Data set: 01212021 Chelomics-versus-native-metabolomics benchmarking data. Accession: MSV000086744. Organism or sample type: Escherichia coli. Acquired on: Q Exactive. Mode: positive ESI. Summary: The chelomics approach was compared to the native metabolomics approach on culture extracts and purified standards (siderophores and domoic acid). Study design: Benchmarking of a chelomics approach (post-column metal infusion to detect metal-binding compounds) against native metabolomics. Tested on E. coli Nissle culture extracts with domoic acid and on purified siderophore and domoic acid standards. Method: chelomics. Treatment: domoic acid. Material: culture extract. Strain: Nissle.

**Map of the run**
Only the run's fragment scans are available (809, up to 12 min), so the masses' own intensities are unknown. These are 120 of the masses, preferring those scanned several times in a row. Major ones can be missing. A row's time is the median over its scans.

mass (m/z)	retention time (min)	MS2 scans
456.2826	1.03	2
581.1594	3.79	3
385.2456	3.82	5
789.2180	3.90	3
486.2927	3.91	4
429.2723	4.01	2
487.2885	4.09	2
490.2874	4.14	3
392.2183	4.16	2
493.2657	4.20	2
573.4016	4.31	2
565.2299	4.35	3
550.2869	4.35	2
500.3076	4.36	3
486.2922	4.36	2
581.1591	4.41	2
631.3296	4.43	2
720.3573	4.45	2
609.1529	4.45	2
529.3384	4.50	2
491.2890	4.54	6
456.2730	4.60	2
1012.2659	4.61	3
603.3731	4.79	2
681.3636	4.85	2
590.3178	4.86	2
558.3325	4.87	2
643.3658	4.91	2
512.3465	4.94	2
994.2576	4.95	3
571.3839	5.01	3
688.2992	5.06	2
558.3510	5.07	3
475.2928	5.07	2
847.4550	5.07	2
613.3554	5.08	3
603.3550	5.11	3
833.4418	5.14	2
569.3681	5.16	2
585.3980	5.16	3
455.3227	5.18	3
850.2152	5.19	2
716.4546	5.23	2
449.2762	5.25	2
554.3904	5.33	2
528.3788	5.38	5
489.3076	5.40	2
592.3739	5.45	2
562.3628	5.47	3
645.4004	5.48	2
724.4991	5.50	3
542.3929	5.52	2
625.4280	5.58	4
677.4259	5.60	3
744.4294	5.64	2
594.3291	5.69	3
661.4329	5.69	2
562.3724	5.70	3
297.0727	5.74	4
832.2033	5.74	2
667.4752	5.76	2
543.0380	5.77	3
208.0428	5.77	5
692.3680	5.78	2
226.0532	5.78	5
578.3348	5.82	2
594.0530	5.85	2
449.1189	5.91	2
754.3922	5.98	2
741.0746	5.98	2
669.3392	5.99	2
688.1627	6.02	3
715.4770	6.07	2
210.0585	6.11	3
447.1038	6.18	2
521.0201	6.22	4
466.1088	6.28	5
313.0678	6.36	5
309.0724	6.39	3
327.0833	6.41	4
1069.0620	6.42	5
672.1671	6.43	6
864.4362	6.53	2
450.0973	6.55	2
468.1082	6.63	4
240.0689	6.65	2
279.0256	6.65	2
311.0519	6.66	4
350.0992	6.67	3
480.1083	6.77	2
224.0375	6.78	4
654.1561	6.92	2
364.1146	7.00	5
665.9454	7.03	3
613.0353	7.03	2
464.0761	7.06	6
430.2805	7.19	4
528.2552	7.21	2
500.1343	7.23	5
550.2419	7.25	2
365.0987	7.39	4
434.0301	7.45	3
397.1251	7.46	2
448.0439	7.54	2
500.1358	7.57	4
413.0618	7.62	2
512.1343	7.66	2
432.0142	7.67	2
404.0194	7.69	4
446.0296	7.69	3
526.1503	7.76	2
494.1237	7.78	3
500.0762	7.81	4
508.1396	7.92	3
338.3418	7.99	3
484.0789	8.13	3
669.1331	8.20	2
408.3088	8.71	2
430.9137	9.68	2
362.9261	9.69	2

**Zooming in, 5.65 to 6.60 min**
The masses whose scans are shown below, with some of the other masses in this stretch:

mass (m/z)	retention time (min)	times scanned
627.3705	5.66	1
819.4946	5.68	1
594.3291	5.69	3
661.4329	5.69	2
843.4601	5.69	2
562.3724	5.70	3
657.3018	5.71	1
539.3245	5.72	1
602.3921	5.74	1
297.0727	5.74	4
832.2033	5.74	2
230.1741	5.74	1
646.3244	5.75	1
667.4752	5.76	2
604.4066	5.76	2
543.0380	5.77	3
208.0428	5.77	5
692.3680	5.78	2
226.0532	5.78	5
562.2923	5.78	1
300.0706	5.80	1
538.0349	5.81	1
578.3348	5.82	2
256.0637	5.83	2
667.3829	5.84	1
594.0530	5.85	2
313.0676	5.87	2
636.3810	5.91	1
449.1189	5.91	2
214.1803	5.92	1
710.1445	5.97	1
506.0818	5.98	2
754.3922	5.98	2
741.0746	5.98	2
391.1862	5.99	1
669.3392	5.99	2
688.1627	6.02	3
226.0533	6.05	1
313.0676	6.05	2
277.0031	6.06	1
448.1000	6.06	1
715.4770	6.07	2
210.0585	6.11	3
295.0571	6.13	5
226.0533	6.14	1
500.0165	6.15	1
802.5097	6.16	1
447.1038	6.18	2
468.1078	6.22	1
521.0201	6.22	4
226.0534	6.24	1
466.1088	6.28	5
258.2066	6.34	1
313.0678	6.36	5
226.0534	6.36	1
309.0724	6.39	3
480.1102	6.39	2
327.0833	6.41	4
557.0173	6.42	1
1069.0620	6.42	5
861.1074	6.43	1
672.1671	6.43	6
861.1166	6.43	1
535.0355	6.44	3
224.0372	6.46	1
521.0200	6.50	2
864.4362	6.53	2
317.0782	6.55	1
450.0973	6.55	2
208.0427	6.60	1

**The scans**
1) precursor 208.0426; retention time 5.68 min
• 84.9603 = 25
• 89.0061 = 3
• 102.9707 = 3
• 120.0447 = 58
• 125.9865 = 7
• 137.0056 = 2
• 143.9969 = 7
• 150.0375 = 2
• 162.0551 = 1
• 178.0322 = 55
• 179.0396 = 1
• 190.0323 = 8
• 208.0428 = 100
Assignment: Likely formula C10H9NO2S ([M+H]+, ion C10H10NO2S+).
Ranked candidates for C10H9NO2S [M+H]+: 2-(2-hydroxyphenyl)-4,5-dihydro-1,3-thiazole-4-carbaldehyde, O=CC1CSC(c2ccccc2O)=N1 0.13; 2-[5-(hydroxymethyl)-1,3-thiazol-2-yl]phenol, OCc1cnc(-c2ccccc2O)s1 0.07; other 0.80
Annotated peaks: 89.0061: C3H5OS+ (loss of C7H5NO); 120.0447: C7H6NO+ (loss of C3H4OS); 178.0322: C9H8NOS+ (loss of CH2O); 190.0323: C10H8NOS+ (loss of H2O); 208.0428: C10H10NO2S+ (precursor)

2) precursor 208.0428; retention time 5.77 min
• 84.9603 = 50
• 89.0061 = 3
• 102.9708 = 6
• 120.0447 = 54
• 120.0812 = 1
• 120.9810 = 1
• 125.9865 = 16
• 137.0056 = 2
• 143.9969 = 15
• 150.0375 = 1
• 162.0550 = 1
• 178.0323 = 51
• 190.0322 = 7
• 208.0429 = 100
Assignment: Likely formula C10H9NO2S ([M+H]+, ion C10H10NO2S+).
Ranked candidates for C10H9NO2S [M+H]+: 2-(2-hydroxyphenyl)-4,5-dihydro-1,3-thiazole-4-carbaldehyde, O=CC1CSC(c2ccccc2O)=N1 0.13; 2-[5-(hydroxymethyl)-1,3-thiazol-2-yl]phenol, OCc1cnc(-c2ccccc2O)s1 0.07; other 0.80
Annotated peaks: 89.0061: C3H5OS+ (loss of C7H5NO); 120.0447: C7H6NO+ (loss of C3H4OS); 178.0323: C9H8NOS+ (loss of CH2O); 190.0322: C10H8NOS+ (loss of H2O); 208.0429: C10H10NO2S+ (precursor)

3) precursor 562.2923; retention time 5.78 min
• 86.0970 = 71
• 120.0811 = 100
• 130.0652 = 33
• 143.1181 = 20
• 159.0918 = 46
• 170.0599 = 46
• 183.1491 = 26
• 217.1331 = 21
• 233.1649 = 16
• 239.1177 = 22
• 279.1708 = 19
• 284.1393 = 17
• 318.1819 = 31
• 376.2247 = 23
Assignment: Fragments with one fitting formula: 159.0918 C10H11N2+, 130.0652 C9H8N+, 120.0811 C8H10N+, 86.0970 C5H12N+. Possible markers: 159.0918 (tryptophan immonium), 130.0652 (indole methylene), 120.0811 (phenylalanine immonium).

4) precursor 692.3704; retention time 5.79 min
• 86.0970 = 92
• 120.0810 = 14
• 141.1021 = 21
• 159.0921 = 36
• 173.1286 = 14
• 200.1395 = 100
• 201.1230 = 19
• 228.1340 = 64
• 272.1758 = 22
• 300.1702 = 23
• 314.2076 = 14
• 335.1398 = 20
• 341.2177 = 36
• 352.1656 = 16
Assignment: Fragments with one fitting formula: 159.0921 C10H11N2+, 120.0810 C8H10N+, 86.0970 C5H12N+. Possible markers: 159.0921 (tryptophan immonium), 86.0970 (leucine or isoleucine immonium).

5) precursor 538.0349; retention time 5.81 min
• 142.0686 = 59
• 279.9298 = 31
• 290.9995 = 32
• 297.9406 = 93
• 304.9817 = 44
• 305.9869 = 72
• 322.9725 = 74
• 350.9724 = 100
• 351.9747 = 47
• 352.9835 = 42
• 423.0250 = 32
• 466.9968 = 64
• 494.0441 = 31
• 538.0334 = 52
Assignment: Neutral losses: CO2 to 494.0441.

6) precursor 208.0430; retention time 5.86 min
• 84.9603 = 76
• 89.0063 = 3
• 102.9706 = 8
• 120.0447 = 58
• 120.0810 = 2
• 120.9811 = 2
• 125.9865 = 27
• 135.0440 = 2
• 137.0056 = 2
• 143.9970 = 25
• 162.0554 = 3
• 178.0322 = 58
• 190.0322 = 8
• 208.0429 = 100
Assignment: Likely formula C10H9NO2S ([M+H]+, ion C10H10NO2S+).

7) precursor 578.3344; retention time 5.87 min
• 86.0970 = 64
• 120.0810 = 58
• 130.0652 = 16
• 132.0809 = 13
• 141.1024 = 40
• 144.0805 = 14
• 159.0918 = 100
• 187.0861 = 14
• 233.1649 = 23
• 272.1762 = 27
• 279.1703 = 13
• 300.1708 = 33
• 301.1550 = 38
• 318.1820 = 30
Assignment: Likely formula C32H43N5O5 ([M+H]+, ion C32H44N5O5+). Likely class: Polypeptides. A better scan would help confirm this.
Annotated peaks: 86.0970: C5H12N+; 120.0810: C8H10N+; 130.0652: C9H8N+; 132.0809: C9H10N+; 141.1024: C7H13N2O+; 144.0805: C10H10N+; 159.0918: C10H11N2+; 187.0861: C11H11N2O+; 233.1649: C14H21N2O+; 272.1762: C16H22N3O+; 279.1703: C15H23N2O3+; 300.1708: C17H22N3O2+; 301.1550: C17H21N2O3+; 318.1820: C17H24N3O3+

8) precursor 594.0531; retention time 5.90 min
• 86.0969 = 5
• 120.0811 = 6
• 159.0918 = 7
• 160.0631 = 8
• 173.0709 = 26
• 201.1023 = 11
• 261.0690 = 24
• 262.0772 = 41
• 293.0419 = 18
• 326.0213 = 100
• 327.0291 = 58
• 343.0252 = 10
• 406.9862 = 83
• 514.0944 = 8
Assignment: Fragments with one fitting formula: 159.0918 C10H11N2+, 120.0811 C8H10N+, 86.0969 C5H12N+.

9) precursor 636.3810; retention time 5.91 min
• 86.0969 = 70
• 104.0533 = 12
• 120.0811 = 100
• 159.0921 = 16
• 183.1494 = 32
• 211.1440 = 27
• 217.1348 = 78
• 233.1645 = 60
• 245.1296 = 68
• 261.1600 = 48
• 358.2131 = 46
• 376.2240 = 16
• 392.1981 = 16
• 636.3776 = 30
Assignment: Best ion formula, uncertain: C32H54N5O6S+.
Ranked candidates for C32H53N5O6S [M+H]+: CCC(C)C(NC(=O)C(N)CCSC)C(=O)NC(CC(C)C)C(=O)NC(Cc1ccccc1)C(=O)NC(CC(C)C)C(=O)O (in silico) 0.10; other 0.90
Annotated peaks: 86.0969: C5H12N+; 104.0533: C4H10NS+; 120.0811: C8H10N+; 159.0921: C10H11N2+; 183.1494: C10H19N2O+; 211.1440: C11H19N2O2+; 217.1348: C13H17N2O+; 233.1645: C14H21N2O+; 245.1296: C14H17N2O2+; 261.1600: C15H21N2O2+; 376.2240: C20H30N3O4+; 392.1981: C15H30N5O5S+; 636.3776: C32H54N5O6S+ (precursor)

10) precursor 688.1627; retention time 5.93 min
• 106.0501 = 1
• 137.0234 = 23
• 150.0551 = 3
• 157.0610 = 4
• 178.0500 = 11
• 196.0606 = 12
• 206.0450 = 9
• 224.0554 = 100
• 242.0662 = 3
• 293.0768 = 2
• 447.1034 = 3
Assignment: [M+H]+ of C30H29N3O16, probably apo-Enterobactin, O=C(NC(COC(=O)C(COC(=O)C(CO)NC(=O)c1cccc(O)c1O)NC(=O)c1cccc(O)c1O)C(=O)O)c1cccc(O)c1O. Likely class: Peptidomimetics.
Ranked candidates for C30H29N3O16 [M+H]+: apo-Enterobactin, O=C(NC(COC(=O)C(COC(=O)C(CO)NC(=O)c1cccc(O)c1O)NC(=O)c1cccc(O)c1O)C(=O)O)c1cccc(O)c1O 0.72; O=C(NC(CO)C(=O)N(C(=O)c1cccc(O)c1O)C(CO)C(=O)N(C(=O)c1cccc(O)c1O)C(CO)C(=O)O)c1cccc(O)c1O 0.06; O=C(NC(CO)C(=O)OCC(NC(=O)c1cccc(O)c1O)C(=O)OC(=O)C(CO)NC(=O)c1cccc(O)c1O)c1cccc(O)c1O 0.05; other 0.17
Annotated peaks: 137.0234: C7H5O3+; 178.0500: C9H8NO3+; 196.0606: C9H10NO4+; 206.0450: C10H8NO4+; 224.0554: C10H10NO5+

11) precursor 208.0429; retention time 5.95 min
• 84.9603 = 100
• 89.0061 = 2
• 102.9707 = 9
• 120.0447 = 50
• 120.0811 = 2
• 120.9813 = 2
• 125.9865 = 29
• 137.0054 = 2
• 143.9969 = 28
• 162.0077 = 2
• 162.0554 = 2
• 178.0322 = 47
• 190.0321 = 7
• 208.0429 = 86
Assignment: Likely formula C10H9NO2S ([M+H]+, ion C10H10NO2S+).

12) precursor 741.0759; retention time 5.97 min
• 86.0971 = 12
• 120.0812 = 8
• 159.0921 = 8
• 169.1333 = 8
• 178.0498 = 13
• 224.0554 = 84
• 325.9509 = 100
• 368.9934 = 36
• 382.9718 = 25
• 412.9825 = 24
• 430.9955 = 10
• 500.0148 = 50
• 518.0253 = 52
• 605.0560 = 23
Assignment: Fragments with one fitting formula: 159.0921 C10H11N2+, 120.0812 C8H10N+, 86.0971 C5H12N+.

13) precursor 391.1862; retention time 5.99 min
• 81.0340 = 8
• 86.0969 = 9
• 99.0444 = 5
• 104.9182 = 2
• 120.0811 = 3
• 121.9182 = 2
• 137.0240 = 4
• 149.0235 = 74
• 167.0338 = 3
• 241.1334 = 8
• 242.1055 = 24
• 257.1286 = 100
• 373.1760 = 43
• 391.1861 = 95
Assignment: Likely formula C20H26N2O6 ([M+H]+, ion C20H27N2O6+).
Annotated peaks: 81.0340: C5H5O+; 86.0969: C5H12N+; 99.0444: C5H7O2+; 149.0235: C8H5O3+; 241.1334: C15H17N2O+ (loss of C5H10O5); 242.1055: C14H14N2O2+•; 257.1286: C15H17N2O2+ (loss of C5H10O4); 373.1760: C20H25N2O5+ (loss of H2O); 391.1861: C20H27N2O6+ (precursor)

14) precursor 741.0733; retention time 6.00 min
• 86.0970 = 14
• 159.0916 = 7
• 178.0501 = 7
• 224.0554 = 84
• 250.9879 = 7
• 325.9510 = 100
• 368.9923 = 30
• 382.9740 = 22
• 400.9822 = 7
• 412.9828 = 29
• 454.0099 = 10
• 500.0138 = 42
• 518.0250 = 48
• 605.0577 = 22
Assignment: Fragments with one fitting formula: 159.0916 C10H11N2+, 86.0970 C5H12N+.

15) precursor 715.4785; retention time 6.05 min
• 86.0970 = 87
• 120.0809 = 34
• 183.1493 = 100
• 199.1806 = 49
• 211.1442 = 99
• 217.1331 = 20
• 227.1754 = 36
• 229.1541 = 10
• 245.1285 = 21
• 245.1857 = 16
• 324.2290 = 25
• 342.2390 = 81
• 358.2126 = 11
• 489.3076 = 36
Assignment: Fragments with one fitting formula: 120.0809 C8H10N+, 86.0970 C5H12N+. Possible markers: 120.0809 (phenylalanine immonium), 86.0970 (leucine or isoleucine immonium).

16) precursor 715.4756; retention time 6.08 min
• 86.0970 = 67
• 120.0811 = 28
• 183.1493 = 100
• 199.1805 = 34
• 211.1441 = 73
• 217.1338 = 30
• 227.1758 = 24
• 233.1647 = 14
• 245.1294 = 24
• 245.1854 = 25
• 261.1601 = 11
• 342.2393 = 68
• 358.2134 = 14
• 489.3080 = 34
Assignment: Fragments with one fitting formula: 120.0811 C8H10N+, 86.0970 C5H12N+. Possible markers: 120.0811 (phenylalanine immonium), 86.0970 (leucine or isoleucine immonium).

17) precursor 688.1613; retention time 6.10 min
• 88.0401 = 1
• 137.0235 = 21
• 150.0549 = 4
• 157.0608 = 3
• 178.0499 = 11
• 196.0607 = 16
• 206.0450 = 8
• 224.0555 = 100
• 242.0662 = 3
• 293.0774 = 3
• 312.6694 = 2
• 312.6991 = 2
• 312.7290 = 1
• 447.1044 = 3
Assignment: [M+H]+ of C30H29N3O16, probably apo-Enterobactin, O=C(NC(COC(=O)C(COC(=O)C(CO)NC(=O)c1cccc(O)c1O)NC(=O)c1cccc(O)c1O)C(=O)O)c1cccc(O)c1O. Likely class: Peptidomimetics.
Ranked candidates for C30H29N3O16 [M+H]+: apo-Enterobactin, O=C(NC(COC(=O)C(COC(=O)C(CO)NC(=O)c1cccc(O)c1O)NC(=O)c1cccc(O)c1O)C(=O)O)c1cccc(O)c1O 0.72; O=C(NC(CO)C(=O)N(C(=O)c1cccc(O)c1O)C(CO)C(=O)N(C(=O)c1cccc(O)c1O)C(CO)C(=O)O)c1cccc(O)c1O 0.06; O=C(NC(CO)C(=O)OCC(NC(=O)c1cccc(O)c1O)C(=O)OC(=O)C(CO)NC(=O)c1cccc(O)c1O)c1cccc(O)c1O 0.05; other 0.17
Annotated peaks: 137.0235: C7H5O3+; 178.0499: C9H8NO3+; 196.0607: C9H10NO4+; 206.0450: C10H8NO4+; 224.0555: C10H10NO5+

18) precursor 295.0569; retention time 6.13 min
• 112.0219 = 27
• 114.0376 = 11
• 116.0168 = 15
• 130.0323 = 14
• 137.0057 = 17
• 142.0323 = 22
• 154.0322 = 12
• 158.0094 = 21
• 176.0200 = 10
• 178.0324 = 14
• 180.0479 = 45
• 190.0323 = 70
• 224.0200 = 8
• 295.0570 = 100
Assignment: Likely formula C13H14N2O2S2 ([M+H]+, ion C13H15N2O2S2+).
Ranked candidates for C13H14N2O2S2 [M+H]+: O=CC1CSC(C2CSC(c3ccccc3O)=N2)N1 (in silico) 0.20; other 0.80
Annotated peaks: 112.0219: C5H6NS+ (loss of C8H9NO2S); 114.0376: C5H8NS+ (loss of C8H7NO2S); 116.0168: C4H6NOS+ (loss of C9H9NOS); 130.0323: C5H8NOS+ (loss of C8H7NOS); 137.0057: C7H5OS+ (loss of C6H10N2OS); 142.0323: C6H8NOS+ (loss of C7H7NOS); 154.0322: C7H8NOS+ (loss of C6H7NOS); 158.0094: C6H8NS2+ (loss of C7H7NO2); 176.0200: C6H10NOS2+ (loss of C7H5NO); 178.0324: C9H8NOS+ (loss of C4H7NOS); 180.0479: C9H10NOS+ (loss of C4H5NOS); 190.0323: C10H8NOS+ (loss of C3H7NOS); 224.0200: C10H10NOS2+ (loss of C3H5NO); 295.0570: C13H15N2O2S2+ (precursor)

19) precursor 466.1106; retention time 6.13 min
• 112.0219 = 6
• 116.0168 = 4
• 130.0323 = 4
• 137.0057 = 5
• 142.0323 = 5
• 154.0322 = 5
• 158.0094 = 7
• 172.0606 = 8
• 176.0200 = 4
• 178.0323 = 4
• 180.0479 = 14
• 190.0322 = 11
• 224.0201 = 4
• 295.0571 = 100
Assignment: Tentative formulas, best first: C20H24N3O6S2+, score 0.23.

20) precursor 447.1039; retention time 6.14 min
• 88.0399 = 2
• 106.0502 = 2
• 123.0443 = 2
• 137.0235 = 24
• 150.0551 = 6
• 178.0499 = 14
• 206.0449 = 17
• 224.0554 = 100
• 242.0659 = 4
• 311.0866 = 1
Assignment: Best ion formula, uncertain: C20H19N2O10+.
Annotated peaks: 137.0235: C7H5O3+; 150.0551: C8H8NO2+; 178.0499: C9H8NO3+; 206.0449: C10H8NO4+; 224.0554: C10H10NO5+

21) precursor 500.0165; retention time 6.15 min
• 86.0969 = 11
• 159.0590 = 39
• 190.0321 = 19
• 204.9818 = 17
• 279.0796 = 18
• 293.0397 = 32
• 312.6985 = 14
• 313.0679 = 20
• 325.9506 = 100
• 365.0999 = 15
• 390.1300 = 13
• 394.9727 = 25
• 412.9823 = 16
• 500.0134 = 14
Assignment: Fragments with one fitting formula: 86.0969 C5H12N+.

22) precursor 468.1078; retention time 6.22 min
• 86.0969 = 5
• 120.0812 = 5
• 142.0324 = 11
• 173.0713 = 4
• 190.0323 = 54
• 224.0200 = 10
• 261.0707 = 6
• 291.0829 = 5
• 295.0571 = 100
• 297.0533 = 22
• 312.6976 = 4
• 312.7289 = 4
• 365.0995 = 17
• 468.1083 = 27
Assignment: Likely formula C20H25N3O4S3 ([M+H]+, ion C20H26N3O4S3+). Likely class: Carboxylic acids and derivatives.
Ranked candidates for C20H25N3O4S3 [M+H]+: CC(C)(C1=NC(C(=O)O)CS1)C(O)C1CSC(C2CSC(c3ccccc3O)=N2)N1 (in silico) 0.13; CC(C1=NC(C)(C(=O)O)CS1)C(O)C1CSC(C2CSC(c3ccccc3O)=N2)N1 (in silico) 0.06; COC(=O)C1(C)CSC(CC(O)C2CSC(C3CSC(c4ccccc4O)=N3)N2)=N1 (in silico) 0.04; other 0.77
Annotated peaks: 86.0969: C5H12N+; 120.0812: C8H10N+; 142.0324: C6H8NOS+; 173.0713: C10H9N2O+; 190.0323: C10H8NOS+; 224.0200: C10H10NOS2+; 261.0707: C13H13N2O2S+; 295.0571: C13H15N2O2S2+ (loss of C7H11NO2S); 297.0533: C16H13N2S2+; 365.0995: C17H21N2O3S2+ (loss of C3H5NOS); 468.1083: C20H26N3O4S3+ (precursor)

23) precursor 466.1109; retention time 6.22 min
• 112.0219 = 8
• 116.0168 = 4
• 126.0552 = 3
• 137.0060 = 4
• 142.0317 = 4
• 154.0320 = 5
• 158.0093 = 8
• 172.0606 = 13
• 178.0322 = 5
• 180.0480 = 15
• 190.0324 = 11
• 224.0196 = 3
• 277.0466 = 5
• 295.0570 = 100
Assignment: Tentative formulas, best first: C20H24N3O6S2+, score 0.25.

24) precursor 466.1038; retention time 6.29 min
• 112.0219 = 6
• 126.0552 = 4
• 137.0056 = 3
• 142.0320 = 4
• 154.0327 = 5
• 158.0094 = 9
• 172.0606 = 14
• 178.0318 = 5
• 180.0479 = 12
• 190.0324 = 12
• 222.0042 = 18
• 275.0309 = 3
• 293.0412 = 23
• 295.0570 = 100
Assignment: Unknown.

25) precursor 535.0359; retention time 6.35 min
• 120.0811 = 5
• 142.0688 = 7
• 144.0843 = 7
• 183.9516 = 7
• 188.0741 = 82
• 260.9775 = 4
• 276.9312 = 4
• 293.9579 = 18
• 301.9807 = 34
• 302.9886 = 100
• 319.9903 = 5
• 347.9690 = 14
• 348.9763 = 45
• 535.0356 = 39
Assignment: Reads as inorganic or metal-containing ion. A better scan would help confirm this.

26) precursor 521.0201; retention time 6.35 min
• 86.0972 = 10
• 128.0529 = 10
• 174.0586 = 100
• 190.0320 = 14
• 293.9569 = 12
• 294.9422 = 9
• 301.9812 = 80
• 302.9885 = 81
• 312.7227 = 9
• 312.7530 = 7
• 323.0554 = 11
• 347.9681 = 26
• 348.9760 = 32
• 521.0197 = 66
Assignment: Fragments with one fitting formula: 86.0972 C5H12N+. Tentative formulas, best first: C13H17N2O18S+, score 0.15.

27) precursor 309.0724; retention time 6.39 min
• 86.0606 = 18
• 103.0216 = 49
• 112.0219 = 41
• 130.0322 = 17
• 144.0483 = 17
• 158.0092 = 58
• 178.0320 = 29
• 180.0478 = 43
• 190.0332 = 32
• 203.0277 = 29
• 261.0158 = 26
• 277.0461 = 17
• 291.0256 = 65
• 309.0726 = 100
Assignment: Likely formula C14H16N2O2S2 ([M+H]+, ion C14H17N2O2S2+).
Annotated peaks: 86.0606: C4H8NO+; 103.0216: C4H7OS+; 112.0219: C5H6NS+ (loss of C9H11NO2S); 130.0322: C5H8NOS+ (loss of C9H9NOS); 144.0483: C6H10NOS+ (loss of C8H7NOS); 158.0092: C6H8NS2+ (loss of C8H9NO2); 178.0320: C9H8NOS+ (loss of C5H9NOS); 180.0478: C9H10NOS+ (loss of C5H7NOS); 190.0332: C10H8NOS+ (loss of C4H9NOS); 203.0277: C10H7N2OS+ (loss of C4H10OS); 261.0158: C12H9N2OS2+; 277.0461: C13H13N2OS2+ (loss of CH4O); 309.0726: C14H17N2O2S2+ (precursor)

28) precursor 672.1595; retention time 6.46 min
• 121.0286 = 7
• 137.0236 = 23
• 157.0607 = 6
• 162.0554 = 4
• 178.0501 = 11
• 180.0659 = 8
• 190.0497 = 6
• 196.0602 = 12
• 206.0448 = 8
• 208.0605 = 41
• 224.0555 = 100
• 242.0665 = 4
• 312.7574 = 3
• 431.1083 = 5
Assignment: Fragments with one fitting formula: 157.0607 C6H9N2O3+. Tentative formulas, best first: C31H30NO16+, score 0.14.

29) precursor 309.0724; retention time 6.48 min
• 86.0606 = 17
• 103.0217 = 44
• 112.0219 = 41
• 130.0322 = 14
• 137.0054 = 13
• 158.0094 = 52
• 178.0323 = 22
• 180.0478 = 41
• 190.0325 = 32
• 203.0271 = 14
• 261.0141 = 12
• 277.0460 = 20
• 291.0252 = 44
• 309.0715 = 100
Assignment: Likely formula C14H16N2O2S2 ([M+H]+, ion C14H17N2O2S2+).
Annotated peaks: 86.0606: C4H8NO+; 103.0217: C4H7OS+; 112.0219: C5H6NS+ (loss of C9H11NO2S); 130.0322: C5H8NOS+ (loss of C9H9NOS); 137.0054: C7H5OS+ (loss of C7H12N2OS); 158.0094: C6H8NS2+ (loss of C8H9NO2); 178.0323: C9H8NOS+ (loss of C5H9NOS); 180.0478: C9H10NOS+ (loss of C5H7NOS); 190.0325: C10H8NOS+ (loss of C4H9NOS); 203.0271: C10H7N2OS+ (loss of C4H10OS); 277.0460: C13H13N2OS2+ (loss of CH4O); 309.0715: C14H17N2O2S2+ (precursor)

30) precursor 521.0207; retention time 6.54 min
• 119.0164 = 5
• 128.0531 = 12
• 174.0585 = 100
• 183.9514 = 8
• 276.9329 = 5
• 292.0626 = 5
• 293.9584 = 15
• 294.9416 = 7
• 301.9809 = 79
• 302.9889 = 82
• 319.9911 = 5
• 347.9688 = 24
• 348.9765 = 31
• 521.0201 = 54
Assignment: Reads as inorganic or metal-containing ion. A better scan would help confirm this.

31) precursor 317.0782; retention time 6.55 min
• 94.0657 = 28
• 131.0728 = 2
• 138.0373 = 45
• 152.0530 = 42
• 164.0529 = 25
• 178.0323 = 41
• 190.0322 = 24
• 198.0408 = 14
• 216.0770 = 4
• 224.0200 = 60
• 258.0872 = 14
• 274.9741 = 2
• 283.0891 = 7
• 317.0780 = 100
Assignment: Likely formula C16H16N2OS2 ([M+H]+, ion C16H17N2OS2+).
Ranked candidates for C16H16N2OS2 [M+H]+: CCCc1sc2[nH]c(=S)n(-c3ccccc3)c(=O)c2c1C 0.35; Nc1cccc(SCC(=O)N2CCSc3ccccc32)c1 0.12; Nc1ccc(SCC(=O)N2CCSc3ccccc32)cc1 0.09; Nc1ccccc1SCC(=O)N1CCSc2ccccc21 0.03; other 0.41
Annotated peaks: 94.0657: C6H8N+; 138.0373: C7H8NS+ (loss of C9H9NOS); 152.0530: C8H10NS+ (loss of C8H7NOS); 164.0529: C9H10NS+ (loss of C7H7NOS); 178.0323: C9H8NOS+ (loss of C7H9NS); 190.0322: C10H8NOS+ (loss of C6H9NS); 198.0408: C9H12NS2+ (loss of C7H5NO); 224.0200: C10H10NOS2+ (loss of C6H7N); 283.0891: C16H15N2OS+ (loss of H2S); 317.0780: C16H17N2OS2+ (precursor)

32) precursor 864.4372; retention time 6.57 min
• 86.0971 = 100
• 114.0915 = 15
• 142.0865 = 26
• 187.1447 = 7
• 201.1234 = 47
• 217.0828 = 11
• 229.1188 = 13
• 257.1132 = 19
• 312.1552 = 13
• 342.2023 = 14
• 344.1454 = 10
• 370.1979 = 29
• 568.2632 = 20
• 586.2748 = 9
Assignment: Likely formula C40H61N7O14 ([M+H]+, ion C40H62N7O14+). Likely class: Carboxylic acids and derivatives.
Annotated peaks: 86.0971: C5H12N+; 114.0915: C6H12NO+; 142.0865: C7H12NO2+; 187.1447: C9H19N2O2+; 201.1234: C9H17N2O3+; 229.1188: C10H17N2O4+; 257.1132: C11H17N2O5+; 312.1552: C14H22N3O5+; 342.2023: C16H28N3O5+

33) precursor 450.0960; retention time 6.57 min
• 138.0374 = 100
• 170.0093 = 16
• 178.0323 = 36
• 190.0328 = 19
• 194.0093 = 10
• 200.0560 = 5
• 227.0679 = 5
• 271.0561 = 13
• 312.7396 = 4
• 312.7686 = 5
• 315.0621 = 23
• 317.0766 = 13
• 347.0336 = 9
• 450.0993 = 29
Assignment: Best ion formula, uncertain: C20H24N3O3S3+. Another ion of the same compound would help confirm this.
Annotated peaks: 138.0374: C7H8NS+; 170.0093: C7H8NS2+; 178.0323: C9H8NOS+; 190.0328: C10H8NOS+; 194.0093: C9H8NS2+; 200.0560: C9H14NS2+; 227.0679: C10H15N2S2+; 271.0561: C11H15N2O2S2+ (loss of C9H9NOS); 315.0621: C16H15N2OS2+ (loss of C4H9NO2S); 347.0336: C16H15N2OS3+ (loss of C4H9NO2); 450.0993: C20H24N3O3S3+ (precursor)

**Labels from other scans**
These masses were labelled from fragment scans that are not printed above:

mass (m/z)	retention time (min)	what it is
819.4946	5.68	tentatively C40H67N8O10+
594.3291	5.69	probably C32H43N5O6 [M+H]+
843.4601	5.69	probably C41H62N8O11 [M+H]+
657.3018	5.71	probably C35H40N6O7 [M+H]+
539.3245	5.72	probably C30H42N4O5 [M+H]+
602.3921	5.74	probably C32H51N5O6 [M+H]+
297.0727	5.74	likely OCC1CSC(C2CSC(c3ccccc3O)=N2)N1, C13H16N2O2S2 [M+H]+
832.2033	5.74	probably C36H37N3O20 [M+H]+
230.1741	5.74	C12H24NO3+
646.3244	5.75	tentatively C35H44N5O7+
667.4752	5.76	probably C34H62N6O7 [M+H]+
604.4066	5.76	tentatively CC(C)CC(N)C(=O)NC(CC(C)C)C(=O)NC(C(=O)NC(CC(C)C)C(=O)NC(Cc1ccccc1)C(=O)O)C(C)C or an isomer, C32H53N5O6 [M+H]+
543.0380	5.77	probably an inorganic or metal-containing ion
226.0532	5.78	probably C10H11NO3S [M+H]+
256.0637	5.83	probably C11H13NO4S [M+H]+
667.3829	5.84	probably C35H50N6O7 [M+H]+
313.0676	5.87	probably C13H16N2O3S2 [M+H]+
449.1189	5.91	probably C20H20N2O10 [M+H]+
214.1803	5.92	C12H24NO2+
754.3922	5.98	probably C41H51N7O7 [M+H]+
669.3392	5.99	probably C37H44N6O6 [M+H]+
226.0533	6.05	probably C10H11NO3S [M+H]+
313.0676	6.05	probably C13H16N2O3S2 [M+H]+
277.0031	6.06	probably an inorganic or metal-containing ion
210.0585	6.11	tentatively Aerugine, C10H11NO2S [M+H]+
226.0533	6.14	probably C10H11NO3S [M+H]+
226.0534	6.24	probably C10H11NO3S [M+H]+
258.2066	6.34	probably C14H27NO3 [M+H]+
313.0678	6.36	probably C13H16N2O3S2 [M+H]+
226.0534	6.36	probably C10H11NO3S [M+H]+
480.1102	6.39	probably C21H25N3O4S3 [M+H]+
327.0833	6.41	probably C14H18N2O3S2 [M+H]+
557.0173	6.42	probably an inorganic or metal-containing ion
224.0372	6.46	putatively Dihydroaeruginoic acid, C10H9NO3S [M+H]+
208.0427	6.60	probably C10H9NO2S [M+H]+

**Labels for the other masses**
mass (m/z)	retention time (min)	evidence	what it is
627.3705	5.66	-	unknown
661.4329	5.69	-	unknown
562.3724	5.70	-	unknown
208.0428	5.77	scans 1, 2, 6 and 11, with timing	probably [M+H-H2O]+ of the molecule that gives 226.0532 (C10H11NO3S)
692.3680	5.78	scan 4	unknown
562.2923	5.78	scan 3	unknown
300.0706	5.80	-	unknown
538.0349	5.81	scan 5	unknown
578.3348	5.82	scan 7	probably C32H43N5O5 [M+H]+
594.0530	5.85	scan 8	unknown
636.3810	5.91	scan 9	tentatively C32H54N5O6S+
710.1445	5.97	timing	probably [M+Na]+ of the molecule that gives 688.1627 (likely apo-Enterobactin)
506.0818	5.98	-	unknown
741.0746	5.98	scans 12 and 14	unknown
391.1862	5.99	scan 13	probably C20H26N2O6 [M+H]+
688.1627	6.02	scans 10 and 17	likely apo-Enterobactin, C30H29N3O16 [M+H]+
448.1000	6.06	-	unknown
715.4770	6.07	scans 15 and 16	unknown
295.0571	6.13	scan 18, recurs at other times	probably C13H14N2O2S2 [M+H]+ (perhaps background, or a peak's tail)
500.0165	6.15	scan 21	unknown
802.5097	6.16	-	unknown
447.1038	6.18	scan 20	tentatively C20H19N2O10+
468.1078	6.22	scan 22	probably C20H25N3O4S3 [M+H]+
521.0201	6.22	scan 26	unknown
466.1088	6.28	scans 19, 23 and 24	unknown
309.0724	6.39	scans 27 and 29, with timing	probably [M+H-H2O]+ of the molecule that gives 327.0833 (C14H18N2O3S2)
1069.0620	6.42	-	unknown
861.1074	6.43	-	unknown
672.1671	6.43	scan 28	unknown
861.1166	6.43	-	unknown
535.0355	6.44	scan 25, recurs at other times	probably an inorganic or metal-containing ion (perhaps background, or a peak's tail)
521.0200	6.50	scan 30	probably an inorganic or metal-containing ion
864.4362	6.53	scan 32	probably C40H61N7O14 [M+H]+
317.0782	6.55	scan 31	probably C16H16N2OS2 [M+H]+
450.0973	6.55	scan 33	tentatively C20H24N3O3S3+

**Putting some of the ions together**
- At 5.78 min, 2 masses probably come from one molecule, C10H11NO3S: 226.0532 [M+H]+ and 208.0428 [M+H-H2O]+.
- At 6.02 min, 2 masses probably come from one molecule, likely apo-Enterobactin (C30H29N3O16): 688.1627 [M+H]+ and 710.1445 [M+Na]+.
- At 6.41 min, 2 masses probably come from one molecule, C14H18N2O3S2: 327.0833 [M+H]+ and 309.0724 [M+H-H2O]+.